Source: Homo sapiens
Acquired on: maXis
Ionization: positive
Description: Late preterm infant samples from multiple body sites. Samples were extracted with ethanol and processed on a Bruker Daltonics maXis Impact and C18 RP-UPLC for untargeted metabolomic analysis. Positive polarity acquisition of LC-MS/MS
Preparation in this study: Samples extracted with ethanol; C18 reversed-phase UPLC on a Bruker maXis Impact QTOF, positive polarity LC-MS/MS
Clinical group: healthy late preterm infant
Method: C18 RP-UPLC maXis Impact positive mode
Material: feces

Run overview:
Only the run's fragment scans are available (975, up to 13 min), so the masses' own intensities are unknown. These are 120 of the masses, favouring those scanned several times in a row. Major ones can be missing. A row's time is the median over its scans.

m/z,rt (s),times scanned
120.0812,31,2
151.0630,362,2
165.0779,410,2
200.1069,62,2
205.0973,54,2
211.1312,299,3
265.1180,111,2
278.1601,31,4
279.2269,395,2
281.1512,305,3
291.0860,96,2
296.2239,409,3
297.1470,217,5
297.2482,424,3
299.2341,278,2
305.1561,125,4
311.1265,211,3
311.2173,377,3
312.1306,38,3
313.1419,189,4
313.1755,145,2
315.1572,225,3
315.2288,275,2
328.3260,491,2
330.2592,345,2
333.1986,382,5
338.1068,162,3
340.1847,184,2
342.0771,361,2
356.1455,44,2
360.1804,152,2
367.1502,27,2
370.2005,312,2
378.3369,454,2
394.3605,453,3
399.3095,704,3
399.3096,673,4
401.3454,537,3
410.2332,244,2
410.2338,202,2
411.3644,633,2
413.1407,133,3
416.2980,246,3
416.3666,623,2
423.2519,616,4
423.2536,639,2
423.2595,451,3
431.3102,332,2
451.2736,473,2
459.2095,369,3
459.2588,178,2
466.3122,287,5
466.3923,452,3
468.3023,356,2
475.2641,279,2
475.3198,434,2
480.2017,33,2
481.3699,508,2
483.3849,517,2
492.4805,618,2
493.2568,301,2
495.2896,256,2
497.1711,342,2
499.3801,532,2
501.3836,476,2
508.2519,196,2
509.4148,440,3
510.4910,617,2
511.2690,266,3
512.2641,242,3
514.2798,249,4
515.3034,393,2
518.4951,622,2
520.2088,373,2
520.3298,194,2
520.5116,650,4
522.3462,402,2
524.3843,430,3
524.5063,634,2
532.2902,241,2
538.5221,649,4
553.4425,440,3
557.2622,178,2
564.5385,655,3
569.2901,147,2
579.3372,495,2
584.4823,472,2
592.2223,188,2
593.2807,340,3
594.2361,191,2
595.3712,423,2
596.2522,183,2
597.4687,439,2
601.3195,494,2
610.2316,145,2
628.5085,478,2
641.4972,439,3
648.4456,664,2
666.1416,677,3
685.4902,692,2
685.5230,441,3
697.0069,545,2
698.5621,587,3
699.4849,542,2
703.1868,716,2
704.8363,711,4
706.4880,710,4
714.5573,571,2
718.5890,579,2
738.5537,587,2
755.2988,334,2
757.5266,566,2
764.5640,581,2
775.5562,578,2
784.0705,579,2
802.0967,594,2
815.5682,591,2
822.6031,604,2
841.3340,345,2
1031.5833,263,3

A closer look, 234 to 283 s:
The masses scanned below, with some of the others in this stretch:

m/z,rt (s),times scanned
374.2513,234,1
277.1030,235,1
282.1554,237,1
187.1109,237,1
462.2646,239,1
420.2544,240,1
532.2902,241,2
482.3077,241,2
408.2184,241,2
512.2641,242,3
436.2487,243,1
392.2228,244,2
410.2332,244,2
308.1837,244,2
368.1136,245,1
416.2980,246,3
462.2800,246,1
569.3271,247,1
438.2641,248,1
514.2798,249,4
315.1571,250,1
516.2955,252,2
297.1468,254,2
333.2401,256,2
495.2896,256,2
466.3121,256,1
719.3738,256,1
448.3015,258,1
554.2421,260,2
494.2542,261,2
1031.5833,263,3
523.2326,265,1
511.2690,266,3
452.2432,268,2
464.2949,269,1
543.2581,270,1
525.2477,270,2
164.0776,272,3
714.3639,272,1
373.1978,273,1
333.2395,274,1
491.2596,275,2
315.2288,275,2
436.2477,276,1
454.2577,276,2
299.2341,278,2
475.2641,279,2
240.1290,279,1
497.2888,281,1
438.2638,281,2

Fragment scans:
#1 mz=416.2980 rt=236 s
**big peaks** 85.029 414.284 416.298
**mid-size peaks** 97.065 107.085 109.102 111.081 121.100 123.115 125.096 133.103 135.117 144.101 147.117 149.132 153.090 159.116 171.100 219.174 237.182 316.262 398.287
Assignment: Likely formula C22H41NO6 ([M+H]+, ion C22H42NO6+). A better scan would help confirm this.
Assigned peaks: m/z 416.298 C22H42NO6+ precursor | m/z 398.287 C22H40NO5+ loss of H2O | m/z 237.182 C15H25O2+ | m/z 219.174 C15H23O+ | m/z 171.100 C9H15O3+ | m/z 159.116 C12H15+ | m/z 153.090 C9H13O2+ | m/z 149.132 C11H17+ | m/z 147.117 C11H15+ | m/z 144.101 C7H14NO2+ | m/z 135.117 C10H15+ | m/z 133.103 C10H13+ | m/z 125.096 C8H13O+ | m/z 123.115 C9H15+ | m/z 121.100 C9H13+ | m/z 111.081 C7H11O+ | m/z 109.102 C8H13+ | m/z 107.085 C8H11+ | m/z 97.065 C6H9O+ | m/z 85.029 C4H5O2+

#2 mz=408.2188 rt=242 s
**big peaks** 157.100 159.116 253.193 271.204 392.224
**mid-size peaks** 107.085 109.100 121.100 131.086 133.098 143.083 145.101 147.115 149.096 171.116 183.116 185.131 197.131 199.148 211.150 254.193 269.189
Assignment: Tentative composition C22H34NO4S+. A better scan would help confirm this.
Assigned peaks: m/z 271.204 C19H27O+ | m/z 269.189 C19H25O+ | m/z 253.193 C19H25+ | m/z 199.148 C15H19+ | m/z 197.131 C15H17+ | m/z 183.116 C14H15+ | m/z 171.116 C13H15+ | m/z 159.116 C12H15+ | m/z 157.100 C12H13+ | m/z 149.096 C10H13O+ | m/z 147.115 C11H15+ | m/z 145.101 C11H13+ | m/z 131.086 C10H11+ | m/z 121.100 C9H13+ | m/z 109.100 C8H13+ | m/z 107.085 C8H11+

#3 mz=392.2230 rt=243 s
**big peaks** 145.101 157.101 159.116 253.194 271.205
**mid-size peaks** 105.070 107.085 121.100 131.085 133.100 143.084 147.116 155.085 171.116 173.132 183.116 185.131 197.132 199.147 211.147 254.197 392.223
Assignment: Tentative composition C22H34NO3S+.
Assigned peaks: m/z 392.223 C22H34NO3S+ precursor | m/z 271.205 C19H27O+ | m/z 253.194 C19H25+ | m/z 211.147 C16H19+ | m/z 199.147 C15H19+ | m/z 197.132 C15H17+ | m/z 185.131 C14H17+ | m/z 183.116 C14H15+ | m/z 173.132 C13H17+ | m/z 171.116 C13H15+ | m/z 159.116 C12H15+ | m/z 157.101 C12H13+ | m/z 155.085 C12H11+ | m/z 147.116 C11H15+ | m/z 145.101 C11H13+ | m/z 143.084 C11H11+ | m/z 133.100 C10H13+ | m/z 131.085 C10H11+ | m/z 121.100 C9H13+ | m/z 107.085 C8H11+ | m/z 105.070 C8H9+

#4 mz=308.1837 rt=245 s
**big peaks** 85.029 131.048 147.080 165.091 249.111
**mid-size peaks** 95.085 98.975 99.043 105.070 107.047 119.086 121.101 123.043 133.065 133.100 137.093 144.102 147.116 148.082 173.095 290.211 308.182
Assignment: Tentative composition C17H26NO4+.
Assigned peaks: m/z 249.111 C14H17O4+ loss of C3H9N | m/z 173.095 C12H13O+ | m/z 165.091 C10H13O2+ | m/z 147.116 C11H15+ | m/z 147.080 C10H11O+ | m/z 144.102 C7H14NO2+ | m/z 133.100 C10H13+ | m/z 133.065 C9H9O+ | m/z 131.048 C9H7O+ | m/z 123.043 C7H7O2+ | m/z 121.101 C9H13+ | m/z 119.086 C9H11+ | m/z 107.047 C7H7O+ | m/z 105.070 C8H9+ | m/z 99.043 C5H7O2+ | m/z 95.085 C7H11+ | m/z 85.029 C4H5O2+

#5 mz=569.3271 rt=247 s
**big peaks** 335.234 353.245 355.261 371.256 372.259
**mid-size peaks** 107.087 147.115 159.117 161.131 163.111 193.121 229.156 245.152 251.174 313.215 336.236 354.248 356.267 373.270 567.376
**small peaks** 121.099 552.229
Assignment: Tentative composition C30H49O10+.

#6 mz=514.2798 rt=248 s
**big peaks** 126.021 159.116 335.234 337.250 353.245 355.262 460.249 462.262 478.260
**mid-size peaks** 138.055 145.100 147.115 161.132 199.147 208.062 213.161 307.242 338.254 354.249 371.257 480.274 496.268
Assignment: Likely formula C26H43NO7S ([M+H]+, ion C26H44NO7S+). Class: Steroids and steroid derivatives.
Assigned peaks: m/z 496.268 C26H42NO6S+ loss of H2O | m/z 478.260 C26H40NO5S+ loss of 2 H2O | m/z 460.249 C26H38NO4S+ loss of 3 H2O | m/z 371.257 C24H35O3+ | m/z 355.262 C24H35O2+ | m/z 353.245 C24H33O2+ | m/z 337.250 C24H33O+ | m/z 335.234 C24H31O+ | m/z 199.147 C15H19+ | m/z 161.132 C12H17+ | m/z 159.116 C12H15+ | m/z 147.115 C11H15+ | m/z 145.100 C11H13+ | m/z 138.055 C7H8NO2+ | m/z 126.021 C2H8NO3S+
Structure candidates for C26H43NO7S [M+H]+, most likely first: 7-oxo-taurodeoxycholate, CC(CCC(=O)NCCS(=O)(=O)O)C1CCC2C3C(=O)CC4CC(O)CCC4(C)C3CC(O)C12C, p=11% | CC(CCC(=O)NCCS(=O)(=O)O)C1CCC2C3C(=O)C(O)C4CC(O)CCC4(C)C3CCC12C (in silico), p=6% | other, p=83%

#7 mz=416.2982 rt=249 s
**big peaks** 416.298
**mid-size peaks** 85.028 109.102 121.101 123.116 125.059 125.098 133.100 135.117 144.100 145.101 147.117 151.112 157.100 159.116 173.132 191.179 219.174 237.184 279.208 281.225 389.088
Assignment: Likely formula C22H41NO6 ([M+H]+, ion C22H42NO6+). A better scan would help confirm this.
Assigned peaks: m/z 416.298 C22H42NO6+ precursor | m/z 281.225 C21H29+ | m/z 237.184 C15H25O2+ | m/z 219.174 C15H23O+ | m/z 191.179 C14H23+ | m/z 173.132 C13H17+ | m/z 159.116 C12H15+ | m/z 157.100 C12H13+ | m/z 151.112 C10H15O+ | m/z 147.117 C11H15+ | m/z 145.101 C11H13+ | m/z 144.100 C7H14NO2+ | m/z 135.117 C10H15+ | m/z 133.100 C10H13+ | m/z 125.098 C8H13O+ | m/z 125.059 C7H9O2+ | m/z 123.116 C9H15+ | m/z 121.101 C9H13+ | m/z 109.102 C8H13+ | m/z 85.028 C4H5O2+

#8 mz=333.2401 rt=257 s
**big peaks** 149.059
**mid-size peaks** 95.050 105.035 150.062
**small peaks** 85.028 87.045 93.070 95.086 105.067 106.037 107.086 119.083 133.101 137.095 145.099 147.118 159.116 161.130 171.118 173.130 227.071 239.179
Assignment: Ion formula C21H33O3+; adduct and structure open. A better scan would help confirm this.
Assigned peaks: m/z 149.059 C9H9O2+ | m/z 105.035 C7H5O+ | m/z 95.050 C6H7O+
Structure candidates for C21H32O3 [M+H]+, most likely first: 5beta-dihydrodeoxycorticosterone, CC12CCC(=O)CC1CCC1C2CCC2(C)C(C(=O)CO)CCC12, p=19% | 17alpha-hydroxypregnenolone, CC(=O)C1(O)CCC2C3CC=C4CC(O)CCC4(C)C3CCC21C, p=9% | Alfaxalone, CC(=O)C1CCC2C3CCC4CC(O)CCC4(C)C3C(=O)CC12C, p=7% | CC(=O)C12OC1CC1C3CCC4CC(O)CCC4(C)C3CCC12C, p=5% | CC(=O)C1CCC2C3CC(O)C4CC(O)CCC4(C)C3=CCC12C, p=4% | other, p=56%

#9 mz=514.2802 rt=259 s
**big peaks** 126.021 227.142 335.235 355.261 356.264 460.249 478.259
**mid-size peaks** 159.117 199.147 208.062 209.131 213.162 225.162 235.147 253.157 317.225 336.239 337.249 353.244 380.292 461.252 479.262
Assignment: Likely formula C26H43NO7S ([M+H]+, ion C26H44NO7S+).
Assigned peaks: m/z 478.259 C26H40NO5S+ loss of 2 H2O | m/z 460.249 C26H38NO4S+ loss of 3 H2O | m/z 355.261 C24H35O2+ | m/z 353.244 C24H33O2+ | m/z 337.249 C24H33O+ | m/z 335.235 C24H31O+ | m/z 317.225 C24H29+ | m/z 253.157 C18H21O+ | m/z 235.147 C18H19+ | m/z 227.142 C16H19O+ | m/z 225.162 C17H21+ | m/z 213.162 C16H21+ | m/z 209.131 C16H17+ | m/z 199.147 C15H19+ | m/z 159.117 C12H15+ | m/z 126.021 C2H8NO3S+
Structure candidates for C26H43NO7S [M+H]+, most likely first: 7-oxo-taurodeoxycholate, CC(CCC(=O)NCCS(=O)(=O)O)C1CCC2C3C(=O)CC4CC(O)CCC4(C)C3CC(O)C12C, p=9% | CC(CCC(=O)NCCS(=O)(=O)O)C1CCC23C4C(CC(O)C12C)C1(C)CCC(O)CC1CC43O, p=3% | other, p=88%

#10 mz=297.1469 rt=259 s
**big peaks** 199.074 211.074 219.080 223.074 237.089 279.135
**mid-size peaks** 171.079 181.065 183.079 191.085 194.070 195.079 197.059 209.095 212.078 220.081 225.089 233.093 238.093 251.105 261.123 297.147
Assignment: Likely formula C19H20O3 ([M+H]+, ion C19H21O3+).
Assigned peaks: m/z 297.147 C19H21O3+ precursor | m/z 279.135 C19H19O2+ loss of H2O | m/z 251.105 C17H15O2+ loss of C2H6O | m/z 237.089 C16H13O2+ loss of C3H8O | m/z 225.089 C15H13O2+ loss of C4H8O | m/z 223.074 C15H11O2+ loss of C4H10O | m/z 219.080 C16H11O+ | m/z 211.074 C14H11O2+ loss of C5H10O | m/z 209.095 C15H13O+ loss of C4H8O2 | m/z 199.074 C13H11O2+ loss of C6H10O | m/z 197.059 C13H9O2+ | m/z 195.079 C14H11O+ | m/z 191.085 C15H11+ | m/z 183.079 C13H11O+ | m/z 181.065 C13H9O+ | m/z 171.079 C12H11O+

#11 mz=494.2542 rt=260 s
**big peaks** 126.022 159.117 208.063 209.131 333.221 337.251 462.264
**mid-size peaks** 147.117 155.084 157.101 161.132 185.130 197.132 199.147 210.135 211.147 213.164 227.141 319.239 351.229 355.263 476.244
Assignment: Tentative composition C26H40NO6S+. Class: Steroids and steroid derivatives.
Assigned peaks: m/z 476.244 C26H38NO5S+ loss of H2O | m/z 355.263 C24H35O2+ | m/z 351.229 C24H31O2+ | m/z 337.251 C24H33O+ | m/z 333.221 C24H29O+ | m/z 319.239 C24H31+ | m/z 227.141 C16H19O+ | m/z 213.164 C16H21+ | m/z 211.147 C16H19+ | m/z 209.131 C16H17+ | m/z 199.147 C15H19+ | m/z 197.132 C15H17+ | m/z 161.132 C12H17+ | m/z 159.117 C12H15+ | m/z 157.101 C12H13+ | m/z 155.084 C12H11+ | m/z 147.117 C11H15+ | m/z 126.022 C2H8NO3S+

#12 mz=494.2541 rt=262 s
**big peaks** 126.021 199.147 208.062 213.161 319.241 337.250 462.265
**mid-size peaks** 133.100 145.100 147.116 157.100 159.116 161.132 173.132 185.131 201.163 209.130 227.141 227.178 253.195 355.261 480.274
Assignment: Tentative composition C26H40NO6S+. This ion alone may not settle the call.
Assigned peaks: m/z 355.261 C24H35O2+ | m/z 337.250 C24H33O+ | m/z 319.241 C24H31+ | m/z 253.195 C19H25+ | m/z 227.178 C17H23+ | m/z 227.141 C16H19O+ | m/z 201.163 C15H21+ | m/z 199.147 C15H19+ | m/z 185.131 C14H17+ | m/z 173.132 C13H17+ | m/z 161.132 C12H17+ | m/z 159.116 C12H15+ | m/z 157.100 C12H13+ | m/z 147.116 C11H15+ | m/z 145.100 C11H13+ | m/z 133.100 C10H13+ | m/z 126.021 C2H8NO3S+

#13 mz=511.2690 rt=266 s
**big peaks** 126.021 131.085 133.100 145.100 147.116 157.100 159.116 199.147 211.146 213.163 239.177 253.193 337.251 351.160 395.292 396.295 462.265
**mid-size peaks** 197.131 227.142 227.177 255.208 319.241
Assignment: Likely formula C27H42O7S ([M+H]+, ion C27H43O7S+). Class: Steroids and steroid derivatives.
Assigned peaks: m/z 351.160 C19H27O4S+ | m/z 337.251 C24H33O+ | m/z 319.241 C24H31+ | m/z 255.208 C19H27+ | m/z 253.193 C19H25+ | m/z 239.177 C18H23+ | m/z 227.177 C17H23+ | m/z 227.142 C16H19O+ | m/z 213.163 C16H21+ | m/z 211.146 C16H19+ | m/z 199.147 C15H19+ | m/z 197.131 C15H17+ | m/z 159.116 C12H15+ | m/z 157.100 C12H13+ | m/z 147.116 C11H15+ | m/z 145.100 C11H13+ | m/z 133.100 C10H13+ | m/z 131.085 C10H11+

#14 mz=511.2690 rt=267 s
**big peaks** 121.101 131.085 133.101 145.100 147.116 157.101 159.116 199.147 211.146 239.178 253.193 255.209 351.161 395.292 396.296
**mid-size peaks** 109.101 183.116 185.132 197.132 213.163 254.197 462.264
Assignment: Likely formula C27H42O7S ([M+H]+, ion C27H43O7S+). Class: Steroids and steroid derivatives.
Assigned peaks: m/z 351.161 C19H27O4S+ | m/z 255.209 C19H27+ | m/z 253.193 C19H25+ | m/z 239.178 C18H23+ | m/z 213.163 C16H21+ | m/z 211.146 C16H19+ | m/z 199.147 C15H19+ | m/z 197.132 C15H17+ | m/z 185.132 C14H17+ | m/z 183.116 C14H15+ | m/z 159.116 C12H15+ | m/z 157.101 C12H13+ | m/z 147.116 C11H15+ | m/z 145.100 C11H13+ | m/z 133.101 C10H13+ | m/z 131.085 C10H11+ | m/z 121.101 C9H13+ | m/z 109.101 C8H13+

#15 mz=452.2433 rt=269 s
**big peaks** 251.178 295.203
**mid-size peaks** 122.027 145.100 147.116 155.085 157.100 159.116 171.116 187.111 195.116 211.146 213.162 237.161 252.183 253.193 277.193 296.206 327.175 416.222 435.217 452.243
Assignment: Likely formula C24H37NO5S ([M+H]+, ion C24H38NO5S+).
Assigned peaks: m/z 452.243 C24H38NO5S+ precursor | m/z 435.217 C24H35O5S+ loss of NH3 | m/z 416.222 C24H34NO3S+ loss of 2 H2O | m/z 327.175 C21H27OS+ | m/z 295.203 C21H27O+ | m/z 277.193 C21H25+ | m/z 253.193 C19H25+ | m/z 251.178 C19H23+ | m/z 213.162 C16H21+ | m/z 211.146 C16H19+ | m/z 195.116 C15H15+ | m/z 187.111 C13H15O+ | m/z 171.116 C13H15+ | m/z 159.116 C12H15+ | m/z 157.100 C12H13+ | m/z 155.085 C12H11+ | m/z 147.116 C11H15+ | m/z 145.100 C11H13+ | m/z 122.027 C3H8NO2S+

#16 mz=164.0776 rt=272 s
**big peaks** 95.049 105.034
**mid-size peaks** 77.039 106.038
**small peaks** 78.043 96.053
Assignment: Tentative composition C10H11O2+. What was isolated is the M+1 isotope of that ion.

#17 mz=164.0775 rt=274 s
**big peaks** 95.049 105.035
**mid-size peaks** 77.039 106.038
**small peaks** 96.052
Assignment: Likely formula C10H10O2 ([M+H]+, ion C10H11O2+). What was isolated is the M+1 isotope of that ion.

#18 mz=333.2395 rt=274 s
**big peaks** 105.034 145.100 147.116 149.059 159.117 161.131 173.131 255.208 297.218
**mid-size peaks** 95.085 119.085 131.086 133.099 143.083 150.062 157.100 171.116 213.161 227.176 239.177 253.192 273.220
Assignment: Likely formula C21H32O3 ([M+H]+, ion C21H33O3+).
Assigned peaks: m/z 297.218 C21H29O+ loss of 2 H2O | m/z 273.220 C19H29O+ loss of C2H4O2 | m/z 173.131 C13H17+ | m/z 171.116 C13H15+ | m/z 161.131 C12H17+ | m/z 159.117 C12H15+ | m/z 157.100 C12H13+ | m/z 149.059 C9H9O2+ | m/z 147.116 C11H15+ | m/z 145.100 C11H13+ | m/z 131.086 C10H11+ | m/z 119.085 C9H11+ | m/z 105.034 C7H5O+ | m/z 95.085 C7H11+
Structure candidates for C21H32O3 [M+H]+, most likely first: 17-Hydroxypregnane-3,20-dione, CC(=O)C1(O)CCC2C3CCC4CC(=O)CCC4(C)C3CCC21C, p=6% | Alfaxalone, CC(=O)C1CCC2C3CCC4CC(O)CCC4(C)C3C(=O)CC12C, p=4% | other, p=90%

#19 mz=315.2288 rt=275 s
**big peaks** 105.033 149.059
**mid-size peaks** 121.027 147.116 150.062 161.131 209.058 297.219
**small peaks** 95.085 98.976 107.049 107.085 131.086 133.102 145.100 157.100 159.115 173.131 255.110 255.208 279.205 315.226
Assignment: Elutes with scan 18, and the two masses fit one molecule, C21H32O3, as [M+H]+ there and [M+H-H2O]+ here. The ion is then C21H31O2+.
Assigned peaks: m/z 297.219 C21H29O+ loss of H2O | m/z 161.131 C12H17+ | m/z 149.059 C9H9O2+ | m/z 147.116 C11H15+ | m/z 145.100 C11H13+ | m/z 121.027 C7H5O2+ | m/z 107.085 C8H11+ | m/z 105.033 C7H5O+

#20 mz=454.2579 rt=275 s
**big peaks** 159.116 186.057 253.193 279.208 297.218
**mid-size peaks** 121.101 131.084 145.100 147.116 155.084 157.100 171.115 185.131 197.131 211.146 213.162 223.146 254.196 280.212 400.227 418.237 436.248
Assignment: Tentative composition C24H40NO5S+. A better scan would help confirm this.
Assigned peaks: m/z 436.248 C24H38NO4S+ loss of H2O | m/z 418.237 C24H36NO3S+ loss of 2 H2O | m/z 297.218 C21H29O+ | m/z 279.208 C21H27+ | m/z 253.193 C19H25+ | m/z 223.146 C17H19+ | m/z 213.162 C16H21+ | m/z 211.146 C16H19+ | m/z 197.131 C15H17+ | m/z 185.131 C14H17+ | m/z 171.115 C13H15+ | m/z 159.116 C12H15+ | m/z 157.100 C12H13+ | m/z 155.084 C12H11+ | m/z 147.116 C11H15+ | m/z 145.100 C11H13+ | m/z 131.084 C10H11+ | m/z 121.101 C9H13+

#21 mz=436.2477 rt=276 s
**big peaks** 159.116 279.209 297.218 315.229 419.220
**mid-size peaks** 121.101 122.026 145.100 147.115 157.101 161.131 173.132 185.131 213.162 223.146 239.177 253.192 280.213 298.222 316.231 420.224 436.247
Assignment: Likely formula C24H37NO4S ([M+H]+, ion C24H38NO4S+).
Assigned peaks: m/z 436.247 C24H38NO4S+ precursor | m/z 315.229 C21H31O2+ | m/z 297.218 C21H29O+ | m/z 279.209 C21H27+ | m/z 239.177 C18H23+ | m/z 213.162 C16H21+ | m/z 185.131 C14H17+ | m/z 173.132 C13H17+ | m/z 161.131 C12H17+ | m/z 159.116 C12H15+ | m/z 157.101 C12H13+ | m/z 147.115 C11H15+ | m/z 145.100 C11H13+ | m/z 122.026 C3H8NO2S+ | m/z 121.101 C9H13+
Structure candidates for C24H37NO4S [M+H]+, most likely first: CC(=O)C1C(SCC(N)C(=O)O)CC2C3CC=C4CC(O)CCC4(C)C3CCC21C, p=54% | other, p=46%

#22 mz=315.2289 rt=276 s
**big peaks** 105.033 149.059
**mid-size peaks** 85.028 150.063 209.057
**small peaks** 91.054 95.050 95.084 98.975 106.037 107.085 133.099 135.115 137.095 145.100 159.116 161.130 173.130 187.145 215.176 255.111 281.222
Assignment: Appears at about the same time as scan 18, and the two masses fit one molecule, C21H32O3, as [M+H]+ there and [M+H-H2O]+ here. That would make the ion C21H31O2+.
Assigned peaks: m/z 149.059 C9H9O2+ | m/z 105.033 C7H5O+ | m/z 85.028 C4H5O2+

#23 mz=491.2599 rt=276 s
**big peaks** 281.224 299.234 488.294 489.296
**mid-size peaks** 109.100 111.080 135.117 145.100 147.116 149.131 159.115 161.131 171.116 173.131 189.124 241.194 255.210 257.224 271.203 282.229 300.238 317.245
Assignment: Ion formula C27H39O8+; adduct and structure open. A better scan would help confirm this.
Assigned peaks: m/z 317.245 C21H33O2+ | m/z 299.234 C21H31O+ | m/z 281.224 C21H29+ | m/z 271.203 C19H27O+ | m/z 255.210 C19H27+ | m/z 241.194 C18H25+ | m/z 173.131 C13H17+ | m/z 171.116 C13H15+ | m/z 161.131 C12H17+ | m/z 159.115 C12H15+ | m/z 147.116 C11H15+ | m/z 145.100 C11H13+ | m/z 135.117 C10H15+ | m/z 111.080 C7H11O+ | m/z 109.100 C8H13+

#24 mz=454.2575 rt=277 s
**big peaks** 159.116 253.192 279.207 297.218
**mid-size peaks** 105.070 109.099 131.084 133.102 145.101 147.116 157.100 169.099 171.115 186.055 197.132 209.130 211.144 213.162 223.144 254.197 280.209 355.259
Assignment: Tentative composition C24H40NO5S+. A better scan would help confirm this.
Assigned peaks: m/z 297.218 C21H29O+ | m/z 213.162 C16H21+ | m/z 197.132 C15H17+ | m/z 186.055 C11H8NO2+ | m/z 159.116 C12H15+ | m/z 157.100 C12H13+ | m/z 147.116 C11H15+ | m/z 145.101 C11H13+ | m/z 133.102 C10H13+ | m/z 105.070 C8H9+

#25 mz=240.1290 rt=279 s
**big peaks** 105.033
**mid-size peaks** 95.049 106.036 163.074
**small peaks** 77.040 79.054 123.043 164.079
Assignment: Tentative composition C13H19O4+. What was isolated is the M+1 isotope of that ion.

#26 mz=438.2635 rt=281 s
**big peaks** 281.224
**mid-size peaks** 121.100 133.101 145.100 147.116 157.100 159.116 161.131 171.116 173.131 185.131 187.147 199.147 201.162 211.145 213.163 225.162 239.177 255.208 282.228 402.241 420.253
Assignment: Likely formula C24H39NO4S ([M+H]+, ion C24H40NO4S+).
Assigned peaks: m/z 420.253 C24H38NO3S+ loss of H2O | m/z 281.224 C21H29+ | m/z 239.177 C18H23+ | m/z 225.162 C17H21+ | m/z 213.163 C16H21+ | m/z 201.162 C15H21+ | m/z 199.147 C15H19+ | m/z 187.147 C14H19+ | m/z 185.131 C14H17+ | m/z 173.131 C13H17+ | m/z 171.116 C13H15+ | m/z 161.131 C12H17+ | m/z 159.116 C12H15+ | m/z 157.100 C12H13+ | m/z 147.116 C11H15+ | m/z 145.100 C11H13+ | m/z 133.101 C10H13+ | m/z 121.100 C9H13+

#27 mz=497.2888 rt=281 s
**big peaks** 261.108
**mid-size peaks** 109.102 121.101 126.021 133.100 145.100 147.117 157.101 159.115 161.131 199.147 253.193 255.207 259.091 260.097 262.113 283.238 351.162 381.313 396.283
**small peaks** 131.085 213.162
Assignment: Tentative composition C28H42NaO6+.
Assigned peaks: m/z 261.108 C13H18NaO4+ | m/z 259.091 C13H16NaO4+ | m/z 147.117 C11H15+ | m/z 131.085 C10H11+ | m/z 109.102 C8H13+
Structure candidates for C28H42O6 [M+Na]+, most likely first: Ambruticin, CCC1OC(C(C)=CC(C)C=CC2C(C)C2C=CC2OC(CC(=O)O)CC(O)C2O)CC=C1C, p=47% | other, p=53%

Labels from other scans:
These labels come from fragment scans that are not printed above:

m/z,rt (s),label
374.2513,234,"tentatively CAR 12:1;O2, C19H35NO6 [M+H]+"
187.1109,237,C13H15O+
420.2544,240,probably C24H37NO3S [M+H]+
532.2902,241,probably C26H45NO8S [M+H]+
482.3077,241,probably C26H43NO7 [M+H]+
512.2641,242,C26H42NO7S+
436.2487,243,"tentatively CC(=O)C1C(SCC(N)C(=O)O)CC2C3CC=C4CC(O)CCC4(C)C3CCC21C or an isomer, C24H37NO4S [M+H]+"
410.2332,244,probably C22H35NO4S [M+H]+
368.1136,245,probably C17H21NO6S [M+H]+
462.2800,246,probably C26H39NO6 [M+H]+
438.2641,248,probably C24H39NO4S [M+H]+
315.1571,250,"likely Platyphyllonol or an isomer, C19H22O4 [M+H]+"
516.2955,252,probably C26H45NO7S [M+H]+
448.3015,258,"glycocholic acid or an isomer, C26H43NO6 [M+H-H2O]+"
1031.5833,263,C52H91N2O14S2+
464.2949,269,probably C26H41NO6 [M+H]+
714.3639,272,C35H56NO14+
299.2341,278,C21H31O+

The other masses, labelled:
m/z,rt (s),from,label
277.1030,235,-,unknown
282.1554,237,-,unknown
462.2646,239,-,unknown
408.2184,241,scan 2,tentatively C22H34NO4S+
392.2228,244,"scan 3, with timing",probably [M+H-H2O]+ of the molecule that gives 410.2332 (C22H35NO4S)
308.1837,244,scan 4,tentatively C17H26NO4+
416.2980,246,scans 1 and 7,probably C22H41NO6 [M+H]+
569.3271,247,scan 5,tentatively C30H49O10+
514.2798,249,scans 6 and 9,probably C26H43NO7S [M+H]+
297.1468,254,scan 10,probably C19H20O3 [M+H]+
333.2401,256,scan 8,probably C21H33O3+
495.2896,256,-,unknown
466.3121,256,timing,probably [M+H]+ of the molecule that gives 448.3015 (glycocholic acid or an isomer)
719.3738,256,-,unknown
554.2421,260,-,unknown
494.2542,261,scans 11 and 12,tentatively C26H40NO6S+
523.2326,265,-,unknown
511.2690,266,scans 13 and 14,probably C27H42O7S [M+H]+
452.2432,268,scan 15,probably C24H37NO5S [M+H]+
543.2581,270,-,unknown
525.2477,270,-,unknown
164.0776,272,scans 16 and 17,perhaps an isotope peak of C10H11O2+
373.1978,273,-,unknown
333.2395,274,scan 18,probably C21H32O3 [M+H]+
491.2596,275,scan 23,probably C27H39O8+
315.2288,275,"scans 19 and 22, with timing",probably [M+H-H2O]+ of the molecule that gives 333.2395 (C21H32O3)
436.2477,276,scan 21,probably C24H37NO4S [M+H]+
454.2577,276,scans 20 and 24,tentatively C24H40NO5S+
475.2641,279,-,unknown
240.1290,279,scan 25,perhaps an isotope peak of C13H19O4+
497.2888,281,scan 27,tentatively C28H42NaO6+
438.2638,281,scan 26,probably C24H39NO4S [M+H]+

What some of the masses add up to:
- At 244 s, 2 masses probably come from one molecule, C22H35NO4S: 410.2332 [M+H]+ and 392.2228 [M+H-H2O]+.
- At 258 s, 2 masses probably come from one molecule, glycocholic acid or an isomer (C26H43NO6): 448.3015 [M+H-H2O]+ and 466.3121 [M+H]+.
- At 274 s, 2 masses probably come from one molecule, C21H32O3: 333.2395 [M+H]+ and 315.2288 [M+H-H2O]+.